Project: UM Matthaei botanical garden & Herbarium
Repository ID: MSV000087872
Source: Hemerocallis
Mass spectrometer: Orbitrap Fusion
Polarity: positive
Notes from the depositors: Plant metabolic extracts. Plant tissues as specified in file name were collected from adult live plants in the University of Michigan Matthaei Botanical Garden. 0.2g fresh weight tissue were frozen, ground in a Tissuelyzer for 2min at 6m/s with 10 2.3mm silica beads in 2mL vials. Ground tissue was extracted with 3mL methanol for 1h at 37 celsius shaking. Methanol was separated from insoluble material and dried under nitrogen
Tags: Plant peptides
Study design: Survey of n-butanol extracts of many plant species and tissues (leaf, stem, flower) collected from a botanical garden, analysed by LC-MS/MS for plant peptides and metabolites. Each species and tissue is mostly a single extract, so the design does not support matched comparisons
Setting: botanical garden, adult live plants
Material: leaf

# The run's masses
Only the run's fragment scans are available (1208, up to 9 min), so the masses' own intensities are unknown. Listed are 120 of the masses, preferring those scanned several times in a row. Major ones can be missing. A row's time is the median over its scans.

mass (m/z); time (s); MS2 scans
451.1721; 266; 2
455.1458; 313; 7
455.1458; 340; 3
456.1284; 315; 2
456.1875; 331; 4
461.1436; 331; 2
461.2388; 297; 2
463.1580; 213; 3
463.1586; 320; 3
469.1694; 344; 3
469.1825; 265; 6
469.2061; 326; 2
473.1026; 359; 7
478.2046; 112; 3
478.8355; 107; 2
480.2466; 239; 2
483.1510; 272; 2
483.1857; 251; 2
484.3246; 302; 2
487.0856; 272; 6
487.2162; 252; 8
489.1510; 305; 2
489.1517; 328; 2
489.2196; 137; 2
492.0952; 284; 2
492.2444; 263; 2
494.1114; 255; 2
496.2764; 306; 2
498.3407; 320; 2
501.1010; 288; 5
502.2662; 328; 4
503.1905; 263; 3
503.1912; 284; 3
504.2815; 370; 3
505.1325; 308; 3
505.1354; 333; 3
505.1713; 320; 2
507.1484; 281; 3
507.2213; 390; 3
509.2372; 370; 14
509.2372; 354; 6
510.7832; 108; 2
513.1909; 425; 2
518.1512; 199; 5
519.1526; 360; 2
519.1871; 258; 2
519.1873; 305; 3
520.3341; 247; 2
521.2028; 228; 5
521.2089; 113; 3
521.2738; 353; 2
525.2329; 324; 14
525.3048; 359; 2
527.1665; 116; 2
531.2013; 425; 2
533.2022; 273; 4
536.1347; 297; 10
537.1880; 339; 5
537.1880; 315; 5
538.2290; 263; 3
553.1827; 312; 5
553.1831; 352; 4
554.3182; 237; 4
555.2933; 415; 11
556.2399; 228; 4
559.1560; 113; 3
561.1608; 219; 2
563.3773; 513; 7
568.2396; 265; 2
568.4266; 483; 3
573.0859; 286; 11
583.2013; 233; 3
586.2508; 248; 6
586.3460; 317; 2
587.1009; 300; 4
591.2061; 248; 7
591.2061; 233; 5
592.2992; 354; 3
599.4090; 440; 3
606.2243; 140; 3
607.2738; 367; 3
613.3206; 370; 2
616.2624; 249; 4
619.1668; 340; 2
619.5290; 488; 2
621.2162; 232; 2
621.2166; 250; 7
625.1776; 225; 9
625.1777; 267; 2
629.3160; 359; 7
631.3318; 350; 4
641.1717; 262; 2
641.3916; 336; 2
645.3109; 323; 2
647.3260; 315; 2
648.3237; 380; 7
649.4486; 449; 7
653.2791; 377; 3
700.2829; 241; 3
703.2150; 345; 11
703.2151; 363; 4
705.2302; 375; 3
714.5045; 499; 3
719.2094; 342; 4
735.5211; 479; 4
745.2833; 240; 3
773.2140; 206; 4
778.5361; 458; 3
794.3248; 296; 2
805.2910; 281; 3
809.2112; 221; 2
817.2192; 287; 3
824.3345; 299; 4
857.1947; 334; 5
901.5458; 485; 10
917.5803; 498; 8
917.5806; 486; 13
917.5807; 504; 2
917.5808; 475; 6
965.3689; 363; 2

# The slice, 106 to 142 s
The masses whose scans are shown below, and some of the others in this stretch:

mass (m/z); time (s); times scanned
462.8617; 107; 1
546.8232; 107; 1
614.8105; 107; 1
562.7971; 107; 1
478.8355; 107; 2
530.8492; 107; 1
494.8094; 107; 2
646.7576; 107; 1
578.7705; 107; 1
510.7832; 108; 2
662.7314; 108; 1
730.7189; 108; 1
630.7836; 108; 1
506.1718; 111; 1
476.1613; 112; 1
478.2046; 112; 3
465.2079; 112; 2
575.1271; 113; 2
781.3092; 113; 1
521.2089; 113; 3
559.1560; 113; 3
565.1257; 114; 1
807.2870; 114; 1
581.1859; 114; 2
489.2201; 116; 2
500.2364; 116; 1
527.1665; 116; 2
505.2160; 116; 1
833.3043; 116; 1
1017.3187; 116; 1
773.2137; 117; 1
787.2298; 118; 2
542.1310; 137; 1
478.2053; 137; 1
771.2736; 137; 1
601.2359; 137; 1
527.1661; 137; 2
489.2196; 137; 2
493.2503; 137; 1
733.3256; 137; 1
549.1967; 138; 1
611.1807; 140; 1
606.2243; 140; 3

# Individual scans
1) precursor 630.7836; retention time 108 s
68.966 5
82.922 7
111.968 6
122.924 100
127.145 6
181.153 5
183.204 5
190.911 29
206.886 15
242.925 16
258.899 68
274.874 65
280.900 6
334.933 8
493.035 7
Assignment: Reads as inorganic or metal-containing ion. (p = 0.80)

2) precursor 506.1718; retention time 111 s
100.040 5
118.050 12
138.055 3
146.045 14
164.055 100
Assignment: By mass alone: 118.050 C4H8NO3+, 100.040 C4H6NO2+.

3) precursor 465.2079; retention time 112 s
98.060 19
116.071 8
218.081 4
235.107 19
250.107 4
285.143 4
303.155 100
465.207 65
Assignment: [M+H]+ of C19H32N2O11; a weak lead is COC1=C(NC(CCC(N)=O)COC2OC(CO)C(O)C(O)C2O)CC(O)(CO)CC1=O or something close to it. (p = 0.51).
Peak assignments: 98.060 = C5H8NO+ | 116.071 = C5H10NO2+ | 235.107 = C12H15N2O3+ | 285.143 = C13H21N2O5+ | 303.155 = C13H23N2O6+ | 465.207 = C19H33N2O11+ precursor
Candidates for C19H32N2O11 [M+H]+, with the chance of each: COC1=C(NC(CCC(N)=O)COC2OC(CO)C(O)C(O)C2O)CC(O)(CO)CC1=O: 0.38 | COC1=C(NC(CCC(N)=O)COC2C(CO)OC(O)C(O)C2O)CC(O)(CO)CC1=O: 0.18 | COC1=C(NC(CO)CCC(N)=O)CC(CO)(OC2C(CO)OC(O)C(O)C2O)CC1=O: 0.03 | not listed: 0.41

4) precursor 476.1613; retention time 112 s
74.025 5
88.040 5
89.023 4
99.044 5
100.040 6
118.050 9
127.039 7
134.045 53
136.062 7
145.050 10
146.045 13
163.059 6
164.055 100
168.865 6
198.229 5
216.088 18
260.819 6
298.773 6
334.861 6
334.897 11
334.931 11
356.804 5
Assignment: Ion formula C16H30NO15+; adduct and structure open. A better scan would help confirm this. (p = 0.96).
Peak assignments: 89.023 = C3H5O3+ | 99.044 = C5H7O2+ | 127.039 = C6H7O3+ | 145.050 = C6H9O4+ | 163.059 = C6H11O5+ | 164.055 = C5H10NO5+ | 216.088 = C9H14NO5+

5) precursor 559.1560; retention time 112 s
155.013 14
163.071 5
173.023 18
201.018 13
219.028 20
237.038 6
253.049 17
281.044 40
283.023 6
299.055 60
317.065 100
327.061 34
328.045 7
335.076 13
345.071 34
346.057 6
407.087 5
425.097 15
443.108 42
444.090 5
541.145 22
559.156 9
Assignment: Losses from the precursor: H2O to 541.145. Tentative formulas, best first: C26H27N2O12+, score 0.56. The first would be C26H26N2O12 as [M+H]+. Assuming C26H27N2O12+: fragment formulas: 541.145 C26H25N2O11+, 443.108 C21H19N2O9+, 425.097 C21H17N2O8+, 407.087 C21H15N2O7+, 346.057 C16H12NO8+, 345.071 C16H13N2O7+, 335.076 C16H15O8+, 328.045 C16H10NO7+, 327.061 C16H11N2O6+, 317.065 C16H13O7+, 299.055 C16H11O6+, 281.044 C16H9O5+, 253.049 C15H9O4+, 219.028 C11H7O5+, 163.071 C5H11N2O4+.

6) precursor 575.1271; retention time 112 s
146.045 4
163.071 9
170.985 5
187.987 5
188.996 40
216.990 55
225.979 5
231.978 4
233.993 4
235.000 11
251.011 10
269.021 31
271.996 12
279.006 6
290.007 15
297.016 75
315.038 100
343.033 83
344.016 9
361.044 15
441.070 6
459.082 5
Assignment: Not annotated.

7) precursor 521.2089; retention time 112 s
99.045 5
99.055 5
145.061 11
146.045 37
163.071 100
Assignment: By mass alone: 145.061 C5H9N2O3+, 99.055 C4H7N2O+. Tentative formulas, best first: C20H33N4O12+, score 0.42.

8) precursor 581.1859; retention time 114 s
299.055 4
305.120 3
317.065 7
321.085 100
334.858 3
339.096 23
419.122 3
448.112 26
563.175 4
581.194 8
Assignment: Tentative formulas, best first: C21H34N4O13P+, score 0.09.

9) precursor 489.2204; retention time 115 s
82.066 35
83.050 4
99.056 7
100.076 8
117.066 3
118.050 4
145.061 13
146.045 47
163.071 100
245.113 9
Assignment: By mass alone: 145.061 C5H9N2O3+, 100.076 C5H10NO+, 99.056 C4H7N2O+, 82.066 C5H8N+. Tentative formulas, best first: C20H33N4O10+, score 0.23.

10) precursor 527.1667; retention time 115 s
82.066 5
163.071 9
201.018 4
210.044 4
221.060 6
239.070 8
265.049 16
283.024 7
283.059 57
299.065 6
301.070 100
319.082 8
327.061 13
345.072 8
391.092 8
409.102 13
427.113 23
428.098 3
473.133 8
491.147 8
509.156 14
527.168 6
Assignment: Losses from the precursor: H2O to 509.156. By mass alone: 82.066 C5H8N+. Tentative formulas, best first: C26H27N2O10+, score 0.45.

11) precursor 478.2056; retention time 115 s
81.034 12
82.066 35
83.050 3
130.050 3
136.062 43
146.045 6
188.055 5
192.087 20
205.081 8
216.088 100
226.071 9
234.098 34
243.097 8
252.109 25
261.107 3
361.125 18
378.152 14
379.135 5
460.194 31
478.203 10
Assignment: Best ion formula, uncertain: C24H32NO9+. A better scan would help confirm this. (p = 0.68).
Peak assignments: 81.034 = C5H5O+ | 82.066 = C5H8N+ | 146.045 = C5H8NO4+ | 188.055 = C7H10NO5+ | 192.087 = C7H14NO5+ | 216.088 = C9H14NO5+ | 226.071 = C10H12NO5+ | 234.098 = C9H16NO6+ | 252.109 = C9H18NO7+ | 478.203 = C24H32NO9+ precursor
Candidates for C24H31NO9 [M+H]+, with the chance of each: COc1cc2c(cc1OC1OC(CO)C(O)C(O)C1O)C(Cc1ccc(O)c(O)c1)N(C)CC2: 0.04 | COc1cc2c(cc1O)C(Cc1ccc(OC3OC(CO)C(O)C(O)C3O)c(O)c1)N(C)CC2 (in silico): 0.03 | COc1cc2c(cc1O)CCN(C)C2Cc1ccc(OC2OC(CO)C(O)C(O)C2O)c(O)c1 (in silico): 0.03 | not listed: 0.90

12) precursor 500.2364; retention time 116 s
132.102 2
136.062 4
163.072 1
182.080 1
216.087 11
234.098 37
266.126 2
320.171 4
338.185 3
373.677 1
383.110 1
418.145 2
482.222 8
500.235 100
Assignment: Unassigned.

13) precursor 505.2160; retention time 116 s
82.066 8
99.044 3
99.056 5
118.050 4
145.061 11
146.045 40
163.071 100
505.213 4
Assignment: By mass alone: 145.061 C5H9N2O3+, 82.066 C5H8N+.

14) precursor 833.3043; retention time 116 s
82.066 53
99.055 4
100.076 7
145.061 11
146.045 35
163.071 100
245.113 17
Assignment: By mass alone: 145.061 C5H9N2O3+, 100.076 C5H10NO+, 82.066 C5H8N+.

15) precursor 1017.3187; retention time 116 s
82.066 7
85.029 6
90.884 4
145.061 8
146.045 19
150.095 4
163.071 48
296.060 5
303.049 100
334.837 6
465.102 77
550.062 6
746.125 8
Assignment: By mass alone: 85.029 C4H5O2+, 82.066 C5H8N+.

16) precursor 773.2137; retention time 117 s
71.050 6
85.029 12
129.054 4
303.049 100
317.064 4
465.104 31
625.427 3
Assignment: Ion C33H41O21+, likely [M+H]+ of C33H40O21; structure open. (p = 0.99).
Peak assignments: 71.050 = C4H7O+ | 85.029 = C4H5O2+ | 129.054 = C6H9O3+ | 303.049 = C15H11O7+ | 465.104 = C21H21O12+
Candidates for C33H40O21 [M+H]+, with the chance of each: CC1OC(OC2C(Oc3c(-c4ccc(O)c(O)c4)oc4cc(OC5OC(CO)C(O)C(O)C5O)cc(O)c4c3=O)OC(CO)C(O)C2O)C(O)C(O)C1O: 0.08 | CC1OC(OCC2OC(Oc3c(-c4ccc(O)cc4)oc4cc(O)c(OC5OC(CO)C(O)C(O)C5O)c(O)c4c3=O)C(O)C(O)C2O)C(O)C(O)C1O: 0.04 | CC1OC(OCC2OC(Oc3cc(O)c4c(=O)c(OC5OC(CO)C(O)C(O)C5O)c(-c5ccc(O)c(O)c5)oc4c3)C(O)C(O)C2O)C(O)C(O)C1O: 0.03 | not listed: 0.85

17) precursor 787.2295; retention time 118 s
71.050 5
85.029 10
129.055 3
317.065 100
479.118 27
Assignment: Ion C34H43O21+, likely [M+H]+ of C34H42O21; structure open. (p = 0.99). Class: Flavonoids.
Peak assignments: 71.050 = C4H7O+ | 85.029 = C4H5O2+ | 317.065 = C16H13O7+ | 479.118 = C22H23O12+
Candidates for C34H42O21 [M+H]+, with the chance of each: COc1cc(-c2oc3cc(OC4OC(CO)C(O)C(O)C4O)cc(O)c3c(=O)c2OC2OC(COC3OC(C)C(O)C(O)C3O)C(O)C(O)C2O)ccc1O: 0.12 | COc1cc(-c2oc3cc(OC4OC(CO)C(O)C(O)C4O)cc(O)c3c(=O)c2OC2OC(CO)C(O)C(O)C2OC2OC(C)C(O)C(O)C2O)ccc1O: 0.06 | COc1cc(-c2oc3cc(OC4OC(COC5OC(C)C(O)C(O)C5O)C(O)C(O)C4O)cc(O)c3c(=O)c2OC2OC(CO)C(O)C(O)C2O)ccc1O: 0.05 | COc1ccc(-c2oc3cc(OC4OC(CO)C(O)C(O)C4O)cc(O)c3c(=O)c2OC2OC(COC3OC(C)C(O)C(O)C3O)C(O)C(O)C2O)cc1O: 0.05 | not listed: 0.72

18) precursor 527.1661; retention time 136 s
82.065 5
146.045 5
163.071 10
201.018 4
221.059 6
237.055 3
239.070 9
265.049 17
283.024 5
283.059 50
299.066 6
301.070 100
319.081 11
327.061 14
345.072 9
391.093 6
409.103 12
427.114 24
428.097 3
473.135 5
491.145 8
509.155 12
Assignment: Losses from the precursor: H2O to 509.155. Tentative formulas, best first: C26H27N2O10+, score 0.33.

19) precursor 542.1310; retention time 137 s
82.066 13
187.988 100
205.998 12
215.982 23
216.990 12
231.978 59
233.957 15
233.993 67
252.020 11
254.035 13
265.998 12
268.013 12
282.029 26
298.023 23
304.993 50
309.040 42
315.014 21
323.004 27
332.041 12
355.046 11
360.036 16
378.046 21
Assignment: Tentative formulas, best first: C18H30N3O12P2+, score 0.65. The first would be C18H29N3O12P2 as [M+H]+. Assuming C18H30N3O12P2+: fragments: 355.046 C10H17N2O8P2+, 323.004 C5H13N2O10P2+, 304.993 C5H11N2O9P2+, 265.998 C7H10NO6P2+, 233.993 C3H10NO7P2+, 233.957 C2H6NO8P2+, 231.978 C3H8NO7P2+, 216.990 C7H6O6P+, 215.982 C3H8NO6P2+, 205.998 C2H10NO6P2+, 187.988 C2H8NO5P2+, 82.066 C5H8N+.

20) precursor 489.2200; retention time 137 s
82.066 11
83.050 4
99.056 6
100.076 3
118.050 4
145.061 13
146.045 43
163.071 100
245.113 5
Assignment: By mass alone: 145.061 C5H9N2O3+, 99.056 C4H7N2O+, 82.066 C5H8N+. Tentative formulas, best first: C20H33N4O10+, score 0.25.

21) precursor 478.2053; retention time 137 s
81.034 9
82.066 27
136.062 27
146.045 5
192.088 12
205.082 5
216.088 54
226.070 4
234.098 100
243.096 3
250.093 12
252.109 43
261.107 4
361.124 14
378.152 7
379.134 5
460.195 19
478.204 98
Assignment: Losses from the precursor: H2O to 460.195. By mass alone: 82.066 C5H8N+, 81.034 C5H5O+.

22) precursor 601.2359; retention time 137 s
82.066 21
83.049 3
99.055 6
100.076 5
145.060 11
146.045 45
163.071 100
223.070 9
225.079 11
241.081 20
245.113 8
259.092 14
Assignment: Best ion formula, uncertain: C24H41O17+. Another ion of the same compound would help confirm this. Much of the strong signal is not assigned to this ion.

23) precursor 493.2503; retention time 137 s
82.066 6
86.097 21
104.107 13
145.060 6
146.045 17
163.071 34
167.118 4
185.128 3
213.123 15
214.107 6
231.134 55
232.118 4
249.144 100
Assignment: By mass alone: 145.060 C5H9N2O3+, 104.107 C5H14NO+, 86.097 C5H12N+, 82.066 C5H8N+.

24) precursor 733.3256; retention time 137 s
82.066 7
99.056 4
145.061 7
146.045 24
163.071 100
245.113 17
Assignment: By mass alone: 145.061 C5H9N2O3+, 82.066 C5H8N+. Tentative formulas, best first: C29H53N2O19+, score 0.32.

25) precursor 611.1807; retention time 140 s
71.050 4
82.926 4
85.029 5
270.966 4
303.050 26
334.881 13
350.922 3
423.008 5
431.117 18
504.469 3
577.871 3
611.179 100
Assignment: Ion C22H36NaO18+, likely [M+Na]+ of C22H36O18; structure open. (p = 0.91). Class: Organooxygen compounds. Another ion of the same compound would help confirm this.
Peak assignments: 71.050 = C4H7O+ | 85.029 = C4H5O2+ | 303.050 = C15H11O7+ | 431.117 = C16H24NaO12+ | 611.179 = C22H36NaO18+ precursor

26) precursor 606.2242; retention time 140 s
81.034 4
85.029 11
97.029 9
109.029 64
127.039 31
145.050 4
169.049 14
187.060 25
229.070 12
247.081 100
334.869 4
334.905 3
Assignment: Comes out with scan 25, and together they fit one molecule, C22H36O18, as [M+Na]+ there and [M+NH4]+ here. That would make the ion C22H40NO18+.
Peak assignments: 81.034 = C5H5O+ | 85.029 = C4H5O2+ | 97.029 = C5H5O2+ | 109.029 = C6H5O2+ | 127.039 = C6H7O3+ | 169.049 = C8H9O4+ | 187.060 = C8H11O5+ | 229.070 = C10H13O6+ | 247.081 = C10H15O7+

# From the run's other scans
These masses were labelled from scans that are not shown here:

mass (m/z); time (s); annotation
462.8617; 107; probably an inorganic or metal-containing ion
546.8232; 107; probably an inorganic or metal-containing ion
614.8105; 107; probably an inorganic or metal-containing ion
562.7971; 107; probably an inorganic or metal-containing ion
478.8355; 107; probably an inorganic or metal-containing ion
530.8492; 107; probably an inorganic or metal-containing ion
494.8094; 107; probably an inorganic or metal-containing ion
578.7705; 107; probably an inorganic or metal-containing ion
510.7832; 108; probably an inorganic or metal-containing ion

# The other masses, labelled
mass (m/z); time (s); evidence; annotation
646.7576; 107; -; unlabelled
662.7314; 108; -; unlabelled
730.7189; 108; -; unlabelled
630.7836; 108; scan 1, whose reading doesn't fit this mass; unlabelled
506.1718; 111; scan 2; unlabelled
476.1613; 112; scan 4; probably C16H30NO15+
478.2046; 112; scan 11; tentatively C24H32NO9+
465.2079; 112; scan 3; tentatively COC1=C(NC(CCC(N)=O)COC2OC(CO)C(O)C(O)C2O)CC(O)(CO)CC1=O or an isomer, C19H32N2O11 [M+H]+
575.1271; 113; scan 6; unlabelled
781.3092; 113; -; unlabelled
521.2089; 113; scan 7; unlabelled
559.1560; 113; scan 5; unlabelled
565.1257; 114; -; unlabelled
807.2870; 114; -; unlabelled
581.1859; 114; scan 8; unlabelled
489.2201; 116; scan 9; unlabelled
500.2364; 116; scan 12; unlabelled
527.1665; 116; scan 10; unlabelled
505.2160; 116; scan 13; unlabelled
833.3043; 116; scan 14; unlabelled
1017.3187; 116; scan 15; unlabelled
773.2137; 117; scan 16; probably C33H40O21 [M+H]+
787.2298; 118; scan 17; probably C34H42O21 [M+H]+
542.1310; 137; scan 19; unlabelled
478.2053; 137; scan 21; unlabelled
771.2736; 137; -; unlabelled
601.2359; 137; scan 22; tentatively C24H41O17+ (the spectrum may be mixed)
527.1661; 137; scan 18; unlabelled
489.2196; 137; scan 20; unlabelled
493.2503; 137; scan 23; unlabelled
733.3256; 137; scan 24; unlabelled
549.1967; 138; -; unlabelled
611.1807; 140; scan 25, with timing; probably [M+Na]+ of the molecule that gives 606.2243 (C22H36O18)
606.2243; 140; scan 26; probably C22H36O18 [M+NH4]+

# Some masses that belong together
- At 140 s, 2 masses probably come from one molecule, C22H36O18: 606.2243 [M+NH4]+ and 611.1807 [M+Na]+.